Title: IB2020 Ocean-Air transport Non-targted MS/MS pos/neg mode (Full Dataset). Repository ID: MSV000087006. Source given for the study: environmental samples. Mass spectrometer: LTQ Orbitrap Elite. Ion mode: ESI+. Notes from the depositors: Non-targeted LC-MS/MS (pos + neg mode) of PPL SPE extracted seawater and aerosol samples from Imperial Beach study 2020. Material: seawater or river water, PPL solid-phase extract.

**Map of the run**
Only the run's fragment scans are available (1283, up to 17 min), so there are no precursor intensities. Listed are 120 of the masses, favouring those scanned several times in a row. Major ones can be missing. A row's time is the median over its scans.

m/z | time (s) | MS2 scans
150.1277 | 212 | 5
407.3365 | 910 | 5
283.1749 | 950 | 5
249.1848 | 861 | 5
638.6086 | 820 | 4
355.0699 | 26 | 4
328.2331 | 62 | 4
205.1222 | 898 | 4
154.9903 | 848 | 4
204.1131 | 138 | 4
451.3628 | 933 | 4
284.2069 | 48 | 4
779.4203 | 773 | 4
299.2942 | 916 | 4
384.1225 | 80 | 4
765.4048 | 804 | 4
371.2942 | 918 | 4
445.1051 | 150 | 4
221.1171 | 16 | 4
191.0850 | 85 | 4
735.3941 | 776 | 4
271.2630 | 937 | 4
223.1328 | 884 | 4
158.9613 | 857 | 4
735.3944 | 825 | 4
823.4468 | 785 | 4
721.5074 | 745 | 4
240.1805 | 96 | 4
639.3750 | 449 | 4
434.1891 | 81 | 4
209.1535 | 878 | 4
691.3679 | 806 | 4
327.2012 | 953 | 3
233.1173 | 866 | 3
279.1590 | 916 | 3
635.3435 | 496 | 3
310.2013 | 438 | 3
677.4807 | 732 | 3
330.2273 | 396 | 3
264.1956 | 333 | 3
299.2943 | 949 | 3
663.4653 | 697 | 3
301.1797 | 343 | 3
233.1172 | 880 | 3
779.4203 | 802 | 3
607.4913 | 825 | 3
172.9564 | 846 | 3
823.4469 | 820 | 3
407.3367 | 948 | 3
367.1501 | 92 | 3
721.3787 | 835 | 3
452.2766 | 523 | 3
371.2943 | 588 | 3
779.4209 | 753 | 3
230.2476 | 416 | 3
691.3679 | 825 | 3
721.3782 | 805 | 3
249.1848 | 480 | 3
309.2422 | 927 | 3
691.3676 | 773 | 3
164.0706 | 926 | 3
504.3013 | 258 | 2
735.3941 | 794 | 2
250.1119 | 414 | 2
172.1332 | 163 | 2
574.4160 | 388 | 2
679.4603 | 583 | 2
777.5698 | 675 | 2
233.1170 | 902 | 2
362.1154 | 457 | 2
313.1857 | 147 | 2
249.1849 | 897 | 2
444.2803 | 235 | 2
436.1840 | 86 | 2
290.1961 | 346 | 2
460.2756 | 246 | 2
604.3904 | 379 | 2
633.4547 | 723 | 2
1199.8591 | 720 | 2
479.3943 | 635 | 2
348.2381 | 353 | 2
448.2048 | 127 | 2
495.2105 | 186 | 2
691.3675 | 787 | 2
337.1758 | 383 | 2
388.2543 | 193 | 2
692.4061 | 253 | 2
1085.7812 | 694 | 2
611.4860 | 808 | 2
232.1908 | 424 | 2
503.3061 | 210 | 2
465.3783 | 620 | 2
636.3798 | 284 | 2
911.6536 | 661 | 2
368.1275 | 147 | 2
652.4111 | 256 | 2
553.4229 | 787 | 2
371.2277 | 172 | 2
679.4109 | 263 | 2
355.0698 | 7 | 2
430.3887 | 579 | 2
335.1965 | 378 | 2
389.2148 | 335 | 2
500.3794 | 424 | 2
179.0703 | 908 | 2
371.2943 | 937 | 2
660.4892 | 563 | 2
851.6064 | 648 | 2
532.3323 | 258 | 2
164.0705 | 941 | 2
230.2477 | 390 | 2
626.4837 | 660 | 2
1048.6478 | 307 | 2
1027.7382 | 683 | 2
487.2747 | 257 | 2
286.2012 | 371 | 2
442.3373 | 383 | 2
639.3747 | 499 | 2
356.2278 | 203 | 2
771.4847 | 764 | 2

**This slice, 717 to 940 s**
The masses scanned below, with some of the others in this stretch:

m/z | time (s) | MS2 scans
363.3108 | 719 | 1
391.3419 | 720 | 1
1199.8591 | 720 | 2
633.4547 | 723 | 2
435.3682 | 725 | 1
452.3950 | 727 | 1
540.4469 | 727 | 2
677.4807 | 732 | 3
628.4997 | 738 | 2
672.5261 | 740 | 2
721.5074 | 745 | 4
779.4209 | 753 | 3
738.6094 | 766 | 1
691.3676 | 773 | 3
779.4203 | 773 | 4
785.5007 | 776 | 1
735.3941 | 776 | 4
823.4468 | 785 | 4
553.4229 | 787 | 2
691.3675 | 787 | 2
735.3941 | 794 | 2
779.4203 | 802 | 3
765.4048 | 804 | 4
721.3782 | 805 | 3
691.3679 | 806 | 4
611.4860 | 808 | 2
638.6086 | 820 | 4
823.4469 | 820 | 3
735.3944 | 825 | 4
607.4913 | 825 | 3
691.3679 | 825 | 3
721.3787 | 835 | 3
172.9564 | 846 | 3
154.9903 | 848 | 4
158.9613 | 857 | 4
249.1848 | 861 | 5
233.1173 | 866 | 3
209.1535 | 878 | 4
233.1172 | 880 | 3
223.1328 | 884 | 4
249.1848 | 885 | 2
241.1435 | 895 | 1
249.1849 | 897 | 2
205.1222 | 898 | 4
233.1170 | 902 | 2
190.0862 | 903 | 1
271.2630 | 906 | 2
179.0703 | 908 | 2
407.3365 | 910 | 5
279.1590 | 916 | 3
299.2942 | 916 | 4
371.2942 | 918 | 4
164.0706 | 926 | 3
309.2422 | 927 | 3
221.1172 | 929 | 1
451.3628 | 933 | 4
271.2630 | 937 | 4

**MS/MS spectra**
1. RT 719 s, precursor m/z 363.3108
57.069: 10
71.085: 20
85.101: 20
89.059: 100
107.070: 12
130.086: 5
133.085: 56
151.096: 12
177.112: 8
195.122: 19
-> 3,6,9,12-Tetraoxatetracosan-1-ol, CCCCCCCCCCCCOCCOCCOCCOCCO or a close isomer (C20H42O5, [M+H]+). Class: Organooxygen compounds.
Assigned peaks: 195.122: C8H19O5+ (C12H24 lost); 151.096: C6H15O4+; 107.070: C4H11O3+; 85.101: C6H13+; 71.085: C5H11+; 57.069: C4H9+
Chance of each structure for C20H42O5 [M+H]+: 0.44 3,6,9,12-Tetraoxatetracosan-1-ol, CCCCCCCCCCCCOCCOCCOCCOCCO; 0.56 something else

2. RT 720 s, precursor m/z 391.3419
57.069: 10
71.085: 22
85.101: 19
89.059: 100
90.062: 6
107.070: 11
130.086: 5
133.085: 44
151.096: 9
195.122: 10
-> Tentatively 2-[2-[2-(2-tetradecoxyethoxy)ethoxy]ethoxy]ethanol, CCCCCCCCCCCCCCOCCOCCOCCOCCO or a related isomer (C22H46O5, [M+H]+). Class: Organooxygen compounds.
Assigned peaks: 195.122: C8H19O5+ (C14H28 lost); 151.096: C6H15O4+; 107.070: C4H11O3+; 85.101: C6H13+; 71.085: C5H11+; 57.069: C4H9+

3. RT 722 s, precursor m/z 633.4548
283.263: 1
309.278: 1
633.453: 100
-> Ion formula probably C32H66NaO10+. This ion alone may not settle the call.
Assigned peaks: 633.453: C32H66NaO10+ (precursor); 309.278: C20H37O2+; 283.263: C18H35O2+

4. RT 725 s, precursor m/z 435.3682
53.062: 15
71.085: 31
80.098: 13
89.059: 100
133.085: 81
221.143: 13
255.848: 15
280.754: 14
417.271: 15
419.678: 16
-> C24H51O6+; most likely C24H50O6 as [M+H]+. No structure assigned.
Assigned peaks: 71.085: C5H11+
Chance of each structure for C24H50O6 [M+H]+: 0.44 CCCCCCCCCCCCCCOCCOCCOCCOCCOCCO; 0.08 CCCCCCCOCCOCCOCCOCCOCCOCCCCCCC; 0.03 3-[2-(2-hexadecylperoxyethoxy)ethoxy]-2-methoxypropan-1-ol, CCCCCCCCCCCCCCCCOOCCOCCOCC(CO)OC; 0.45 something else

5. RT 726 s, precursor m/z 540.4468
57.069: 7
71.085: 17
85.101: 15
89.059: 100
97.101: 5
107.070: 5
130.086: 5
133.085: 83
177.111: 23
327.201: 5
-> Tentatively CCCCCCCCCCCCCCOCCOCCOCCOCCOCCOCCOCCO or a related isomer (C28H58O8, [M+NH4]+). Class: Organooxygen compounds.
Assigned peaks: 107.070: C4H11O3+; 97.101: C7H13+; 85.101: C6H13+; 71.085: C5H11+; 57.069: C4H9+
Chance of each structure for C28H58O8 [M+NH4]+: 0.33 CCCCCCCCCCCCCCOCCOCCOCCOCCOCCOCCOCCO; 0.67 something else

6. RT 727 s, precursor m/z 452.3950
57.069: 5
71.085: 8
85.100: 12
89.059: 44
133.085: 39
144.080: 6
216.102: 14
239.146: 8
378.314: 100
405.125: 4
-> Comes out with scan 4, and the two masses fit one molecule, C24H50O6, as [M+H]+ there and [M+NH4]+ here. So this ion is probably C24H54NO6+.

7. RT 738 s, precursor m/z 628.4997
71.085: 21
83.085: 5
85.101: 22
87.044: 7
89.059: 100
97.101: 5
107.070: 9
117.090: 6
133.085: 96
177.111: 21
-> C32H70NO10+; most likely C32H66O10 as [M+NH4]+. No structure assigned. Class: Organooxygen compounds.
Assigned peaks: 177.111: C8H17O4+; 133.085: C6H13O3+; 117.090: C6H13O2+; 107.070: C4H11O3+; 97.101: C7H13+; 89.059: C4H9O2+; 87.044: C4H7O2+; 85.101: C6H13+; 83.085: C6H11+; 71.085: C5H11+

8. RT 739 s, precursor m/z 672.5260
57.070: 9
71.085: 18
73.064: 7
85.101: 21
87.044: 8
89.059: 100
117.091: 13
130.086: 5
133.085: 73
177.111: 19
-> Tentatively CCCCCCCCCCCCCCOCCOCCOCCOCCOCCOCCOCCOCCOCCOCCO or a related isomer (C34H70O11, [M+NH4]+). Class: Organooxygen compounds.
Assigned peaks: 177.111: C8H17O4+; 133.085: C6H13O3+; 117.091: C6H13O2+; 89.059: C4H9O2+; 87.044: C4H7O2+; 85.101: C6H13+; 73.064: C4H9O+; 71.085: C5H11+; 57.070: C4H9+
Chance of each structure for C34H70O11 [M+NH4]+: 0.35 CCCCCCCCCCCCCCOCCOCCOCCOCCOCCOCCOCCOCCOCCOCCO; 0.65 something else

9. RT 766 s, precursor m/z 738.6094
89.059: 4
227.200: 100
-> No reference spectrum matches. Ranked ion formulas (unconfirmed): C40H84NO10+, score 0.69.

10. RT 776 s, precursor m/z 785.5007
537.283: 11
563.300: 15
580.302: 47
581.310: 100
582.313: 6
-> C50H65N4O4+; most likely C50H64N4O4 as [M+H]+. No structure assigned. Class: Tetrapyrroles and derivatives.
Assigned peaks: 581.310: C35H41N4O4+; 580.302: C35H40N4O4+•; 563.300: C35H39N4O3+; 537.283: C33H37N4O3+
Chance of each structure for C50H64N4O4 [M+H]+: 0.26 CCCC1=C(C)c2cc3nc(cc4[nH]c(c5c6[nH]c(cc1n2)c(CC)c6C(O)=C5)C(CCC(=O)OCC=C(C)CCC=C(C)CCC=C(C)C)C4C)C(C)=C3C(C)O; 0.24 CCC1=C(C)c2cc3[nH]c(c(C)c4nc(c5c6[nH]c(cc1n2)c(CC)c6C(=O)C5)C(CCC(=O)OCC=C(C)CCC=C(C)CCC=C(C)C)C4C)c(C)c3C(C)O; 0.07 CC(C)=CCCC(C)=CCCC(C)=CCOC(=O)CCC1c2nc(cc3[nH]c(cc4nc(cc5[nH]c6c2CC(=O)c6c5C)C(CC(C)C)=C4C)c(C(C)O)c3C)C1C; 0.43 something else

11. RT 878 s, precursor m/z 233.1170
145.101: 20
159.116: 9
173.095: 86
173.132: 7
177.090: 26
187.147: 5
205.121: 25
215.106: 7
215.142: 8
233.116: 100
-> Ion formula C14H17O3+; adduct and structure open.
Assigned peaks: 233.116: C14H17O3+ (precursor); 215.106: C14H15O2+ (H2O lost); 205.121: C13H17O2+ (CO lost); 177.090: C11H13O2+ (C3H4O lost); 173.095: C12H13O+ (C2H4O2 lost); 159.116: C12H15+ (C2H2O3 lost); 145.101: C11H13+ (C3H4O3 lost)

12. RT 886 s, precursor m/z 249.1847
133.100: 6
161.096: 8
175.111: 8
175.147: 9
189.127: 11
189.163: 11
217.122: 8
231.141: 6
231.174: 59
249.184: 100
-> C16H25O2+; most likely C16H24O2 as [M+H]+. No structure assigned.
Assigned peaks: 249.184: C16H25O2+ (precursor); 231.174: C16H23O+ (H2O lost); 189.163: C14H21+ (C2H4O2 lost); 189.127: C13H17O+ (C3H8O lost); 175.147: C13H19+ (C3H6O2 lost); 175.111: C12H15O+ (C4H10O lost); 161.096: C11H13O+ (C5H12O lost); 133.100: C10H13+ (C6H12O2 lost)
Chance of each structure for C16H24O2 [M+H]+: 0.05 CC1=C2CC3CC(CO)C(C)C2(CC1=O)C3(C)C; 0.03 CCC12CCC3=C(C)C(=O)CCC3C1CCC2O; 0.03 C=C1CC2(C)CC3C(C(C)(C)O)CC(C)(C2=O)C13; 0.89 something else

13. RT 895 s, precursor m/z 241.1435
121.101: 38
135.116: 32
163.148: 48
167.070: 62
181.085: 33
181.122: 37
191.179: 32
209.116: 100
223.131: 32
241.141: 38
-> Ion formula C13H21O4+; adduct and structure open.
Assigned peaks: 241.141: C13H21O4+ (precursor); 223.131: C13H19O3+ (H2O lost); 209.116: C12H17O3+ (CH4O lost); 181.122: C11H17O2+ (C2H4O2 lost); 181.085: C10H13O3+ (C3H8O lost); 167.070: C9H11O3+ (C4H10O lost); 163.148: C12H19+ (CH2O4 lost); 135.116: C10H15+ (C3H6O4 lost); 121.101: C9H13+ (C4H8O4 lost)

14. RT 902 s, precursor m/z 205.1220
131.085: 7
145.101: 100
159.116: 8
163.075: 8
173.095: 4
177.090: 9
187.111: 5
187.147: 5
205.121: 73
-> Ion formula C13H17O2+; adduct and structure open.
Assigned peaks: 205.121: C13H17O2+ (precursor); 187.111: C13H15O+ (H2O lost); 177.090: C11H13O2+ (C2H4 lost); 173.095: C12H13O+ (CH4O lost); 163.075: C10H11O2+ (C3H6 lost); 159.116: C12H15+ (CH2O2 lost); 145.101: C11H13+ (C2H4O2 lost); 131.085: C10H11+ (C3H6O2 lost)

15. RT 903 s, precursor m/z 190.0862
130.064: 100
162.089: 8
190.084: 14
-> C11H12NO2+; most likely C11H11NO2 as [M+H]+. No structure assigned.
Assigned peaks: 190.084: C11H12NO2+ (precursor); 130.064: C9H8N+ (C2H4O2 lost)

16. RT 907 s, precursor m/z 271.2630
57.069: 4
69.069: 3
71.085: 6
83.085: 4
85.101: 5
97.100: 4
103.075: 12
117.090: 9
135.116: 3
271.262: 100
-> C17H35O2+; most likely C17H34O2 as [M+H]+. No structure assigned. Class: Fatty Acyls.
Assigned peaks: 271.262: C17H35O2+ (precursor); 135.116: C10H15+; 117.090: C6H13O2+ (C11H22 lost); 103.075: C5H11O2+ (C12H24 lost); 97.100: C7H13+ (C10H22O2 lost); 85.101: C6H13+ (C11H22O2 lost); 83.085: C6H11+ (C11H24O2 lost); 71.085: C5H11+; 69.069: C5H9+; 57.069: C4H9+
Chance of each structure for C17H34O2 [M+H]+: 0.15 Methyl hexadecanoate, CCCCCCCCCCCCCCCC(=O)OC; 0.85 something else

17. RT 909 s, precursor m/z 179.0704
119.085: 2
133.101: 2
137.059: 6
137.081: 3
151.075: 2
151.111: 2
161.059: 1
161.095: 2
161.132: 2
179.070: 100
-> Ion formula C10H11O3+; adduct and structure open.
Assigned peaks: 179.070: C10H11O3+ (precursor); 161.059: C10H9O2+ (H2O lost); 151.075: C9H11O2+ (CO lost); 137.059: C8H9O2+ (C2H2O lost)

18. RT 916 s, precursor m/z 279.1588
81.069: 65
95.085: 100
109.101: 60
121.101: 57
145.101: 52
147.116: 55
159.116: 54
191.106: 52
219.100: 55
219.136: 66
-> Ion formula C16H23O4+; adduct and structure open.
Assigned peaks: 219.136: C14H19O2+ (C2H4O2 lost); 219.100: C13H15O3+ (C3H8O lost); 191.106: C12H15O2+ (C4H8O2 lost); 159.116: C12H15+ (C4H8O4 lost); 147.116: C11H15+ (C5H8O4 lost); 145.101: C11H13+ (C5H10O4 lost); 121.101: C9H13+ (C7H10O4 lost); 109.101: C8H13+ (C8H10O4 lost); 95.085: C7H11+ (C9H12O4 lost); 81.069: C6H9+ (C10H14O4 lost)

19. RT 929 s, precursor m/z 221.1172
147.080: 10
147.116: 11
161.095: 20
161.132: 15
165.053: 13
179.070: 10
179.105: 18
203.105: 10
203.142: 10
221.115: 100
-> Ion formula C13H17O3+; adduct and structure open.
Assigned peaks: 221.115: C13H17O3+ (precursor); 203.105: C13H15O2+ (H2O lost); 179.105: C11H15O2+ (C2H2O lost); 179.070: C10H11O3+ (C3H6 lost); 165.053: C9H9O3+ (C4H8 lost); 161.095: C11H13O+ (C2H4O2 lost); 147.116: C11H15+ (C2H2O3 lost); 147.080: C10H11O+ (C3H6O2 lost)

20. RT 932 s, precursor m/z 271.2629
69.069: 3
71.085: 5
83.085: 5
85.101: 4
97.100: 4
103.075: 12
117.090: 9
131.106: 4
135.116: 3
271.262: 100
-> C17H35O2+; most likely C17H34O2 as [M+H]+. No structure assigned. Class: Fatty Acyls.
Assigned peaks: 271.262: C17H35O2+ (precursor); 135.116: C10H15+; 131.106: C7H15O2+ (C10H20 lost); 117.090: C6H13O2+ (C11H22 lost); 103.075: C5H11O2+ (C12H24 lost); 97.100: C7H13+ (C10H22O2 lost); 85.101: C6H13+ (C11H22O2 lost); 83.085: C6H11+ (C11H24O2 lost); 71.085: C5H11+; 69.069: C5H9+
Chance of each structure for C17H34O2 [M+H]+: 0.15 Methyl hexadecanoate, CCCCCCCCCCCCCCCC(=O)OC; 0.85 something else

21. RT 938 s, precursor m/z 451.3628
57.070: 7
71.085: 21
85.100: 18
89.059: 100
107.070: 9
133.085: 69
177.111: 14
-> C24H51O7+; most likely C24H50O7 as [M+H]+. No structure assigned. Class: Organooxygen compounds.
Assigned peaks: 107.070: C4H11O3+; 85.100: C6H13+; 71.085: C5H11+; 57.070: C4H9+

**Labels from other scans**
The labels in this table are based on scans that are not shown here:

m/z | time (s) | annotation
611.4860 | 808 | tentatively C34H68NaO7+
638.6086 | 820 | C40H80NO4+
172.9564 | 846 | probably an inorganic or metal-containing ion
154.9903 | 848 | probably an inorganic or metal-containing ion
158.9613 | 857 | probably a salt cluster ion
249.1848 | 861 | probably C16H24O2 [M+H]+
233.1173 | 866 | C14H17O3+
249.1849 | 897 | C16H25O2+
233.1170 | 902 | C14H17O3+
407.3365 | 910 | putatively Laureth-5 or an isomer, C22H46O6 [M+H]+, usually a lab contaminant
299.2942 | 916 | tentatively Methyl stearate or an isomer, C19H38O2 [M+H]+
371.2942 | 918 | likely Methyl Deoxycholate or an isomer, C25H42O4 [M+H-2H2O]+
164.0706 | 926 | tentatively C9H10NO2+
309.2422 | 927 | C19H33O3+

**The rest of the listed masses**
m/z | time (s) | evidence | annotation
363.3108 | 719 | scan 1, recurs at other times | 3,6,9,12-Tetraoxatetracosan-1-ol or an isomer, C20H42O5 [M+H]+, usually a lab contaminant (perhaps background, or a peak's tail)
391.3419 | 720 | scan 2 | tentatively 2-[2-[2-(2-tetradecoxyethoxy)ethoxy]ethoxy]ethanol or an isomer, C22H46O5 [M+H]+, usually a lab contaminant
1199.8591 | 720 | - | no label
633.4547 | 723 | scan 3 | tentatively C32H66NaO10+, in a PEG-type series, so probably a contaminant
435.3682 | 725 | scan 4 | probably C24H50O6 [M+H]+
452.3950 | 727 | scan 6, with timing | probably [M+NH4]+ of the molecule that gives 435.3682 (C24H50O6)
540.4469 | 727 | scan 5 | tentatively CCCCCCCCCCCCCCOCCOCCOCCOCCOCCOCCOCCO or an isomer, C28H58O8 [M+NH4]+, usually a lab contaminant
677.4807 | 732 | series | likely a PEG-type polymer or detergent, one of a series with steps of C2H4O
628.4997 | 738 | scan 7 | probably C32H66O10 [M+NH4]+
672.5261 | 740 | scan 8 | tentatively CCCCCCCCCCCCCCOCCOCCOCCOCCOCCOCCOCCOCCOCCOCCO or an isomer, C34H70O11 [M+NH4]+, usually a lab contaminant
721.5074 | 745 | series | likely a PEG-type polymer or detergent, one of a series with steps of C2H4O
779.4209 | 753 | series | likely a PEG-type polymer or detergent, one of a series with steps of C2H4O
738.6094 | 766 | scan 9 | no label
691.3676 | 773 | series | likely a PEG-type polymer or detergent, one of a series with steps of C2H4O
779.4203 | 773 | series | likely a PEG-type polymer or detergent, one of a series with steps of C2H4O
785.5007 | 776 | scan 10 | probably C50H64N4O4 [M+H]+
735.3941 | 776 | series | likely a PEG-type polymer or detergent, one of a series with steps of C2H4O
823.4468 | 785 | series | likely a PEG-type polymer or detergent, one of a series with steps of C2H4O
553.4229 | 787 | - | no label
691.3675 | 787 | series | likely a PEG-type polymer or detergent, one of a series with steps of C2H4O
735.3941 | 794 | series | likely a PEG-type polymer or detergent, one of a series with steps of C2H4O
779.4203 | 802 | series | likely a PEG-type polymer or detergent, one of a series with steps of C2H4O
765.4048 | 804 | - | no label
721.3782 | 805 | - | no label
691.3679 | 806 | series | likely a PEG-type polymer or detergent, one of a series with steps of C2H4O
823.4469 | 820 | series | likely a PEG-type polymer or detergent, one of a series with steps of C2H4O
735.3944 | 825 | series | likely a PEG-type polymer or detergent, one of a series with steps of C2H4O
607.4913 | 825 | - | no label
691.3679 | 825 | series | likely a PEG-type polymer or detergent, one of a series with steps of C2H4O
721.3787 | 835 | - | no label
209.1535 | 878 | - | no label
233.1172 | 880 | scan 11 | C14H17O3+
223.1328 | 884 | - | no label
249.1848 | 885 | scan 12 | probably C16H24O2 [M+H]+
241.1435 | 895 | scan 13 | C13H21O4+
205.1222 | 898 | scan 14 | C13H17O2+
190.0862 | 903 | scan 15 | probably C11H11NO2 [M+H]+
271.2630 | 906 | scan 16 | probably C17H34O2 [M+H]+
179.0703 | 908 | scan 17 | C10H11O3+
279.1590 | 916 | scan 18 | C16H23O4+
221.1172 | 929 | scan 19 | C13H17O3+
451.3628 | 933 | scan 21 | probably C24H50O7 [M+H]+
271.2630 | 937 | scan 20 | probably C17H34O2 [M+H]+

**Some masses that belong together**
- At 725 s, 2 masses probably come from one molecule, C24H50O6: 435.3682 [M+H]+ and 452.3950 [M+NH4]+.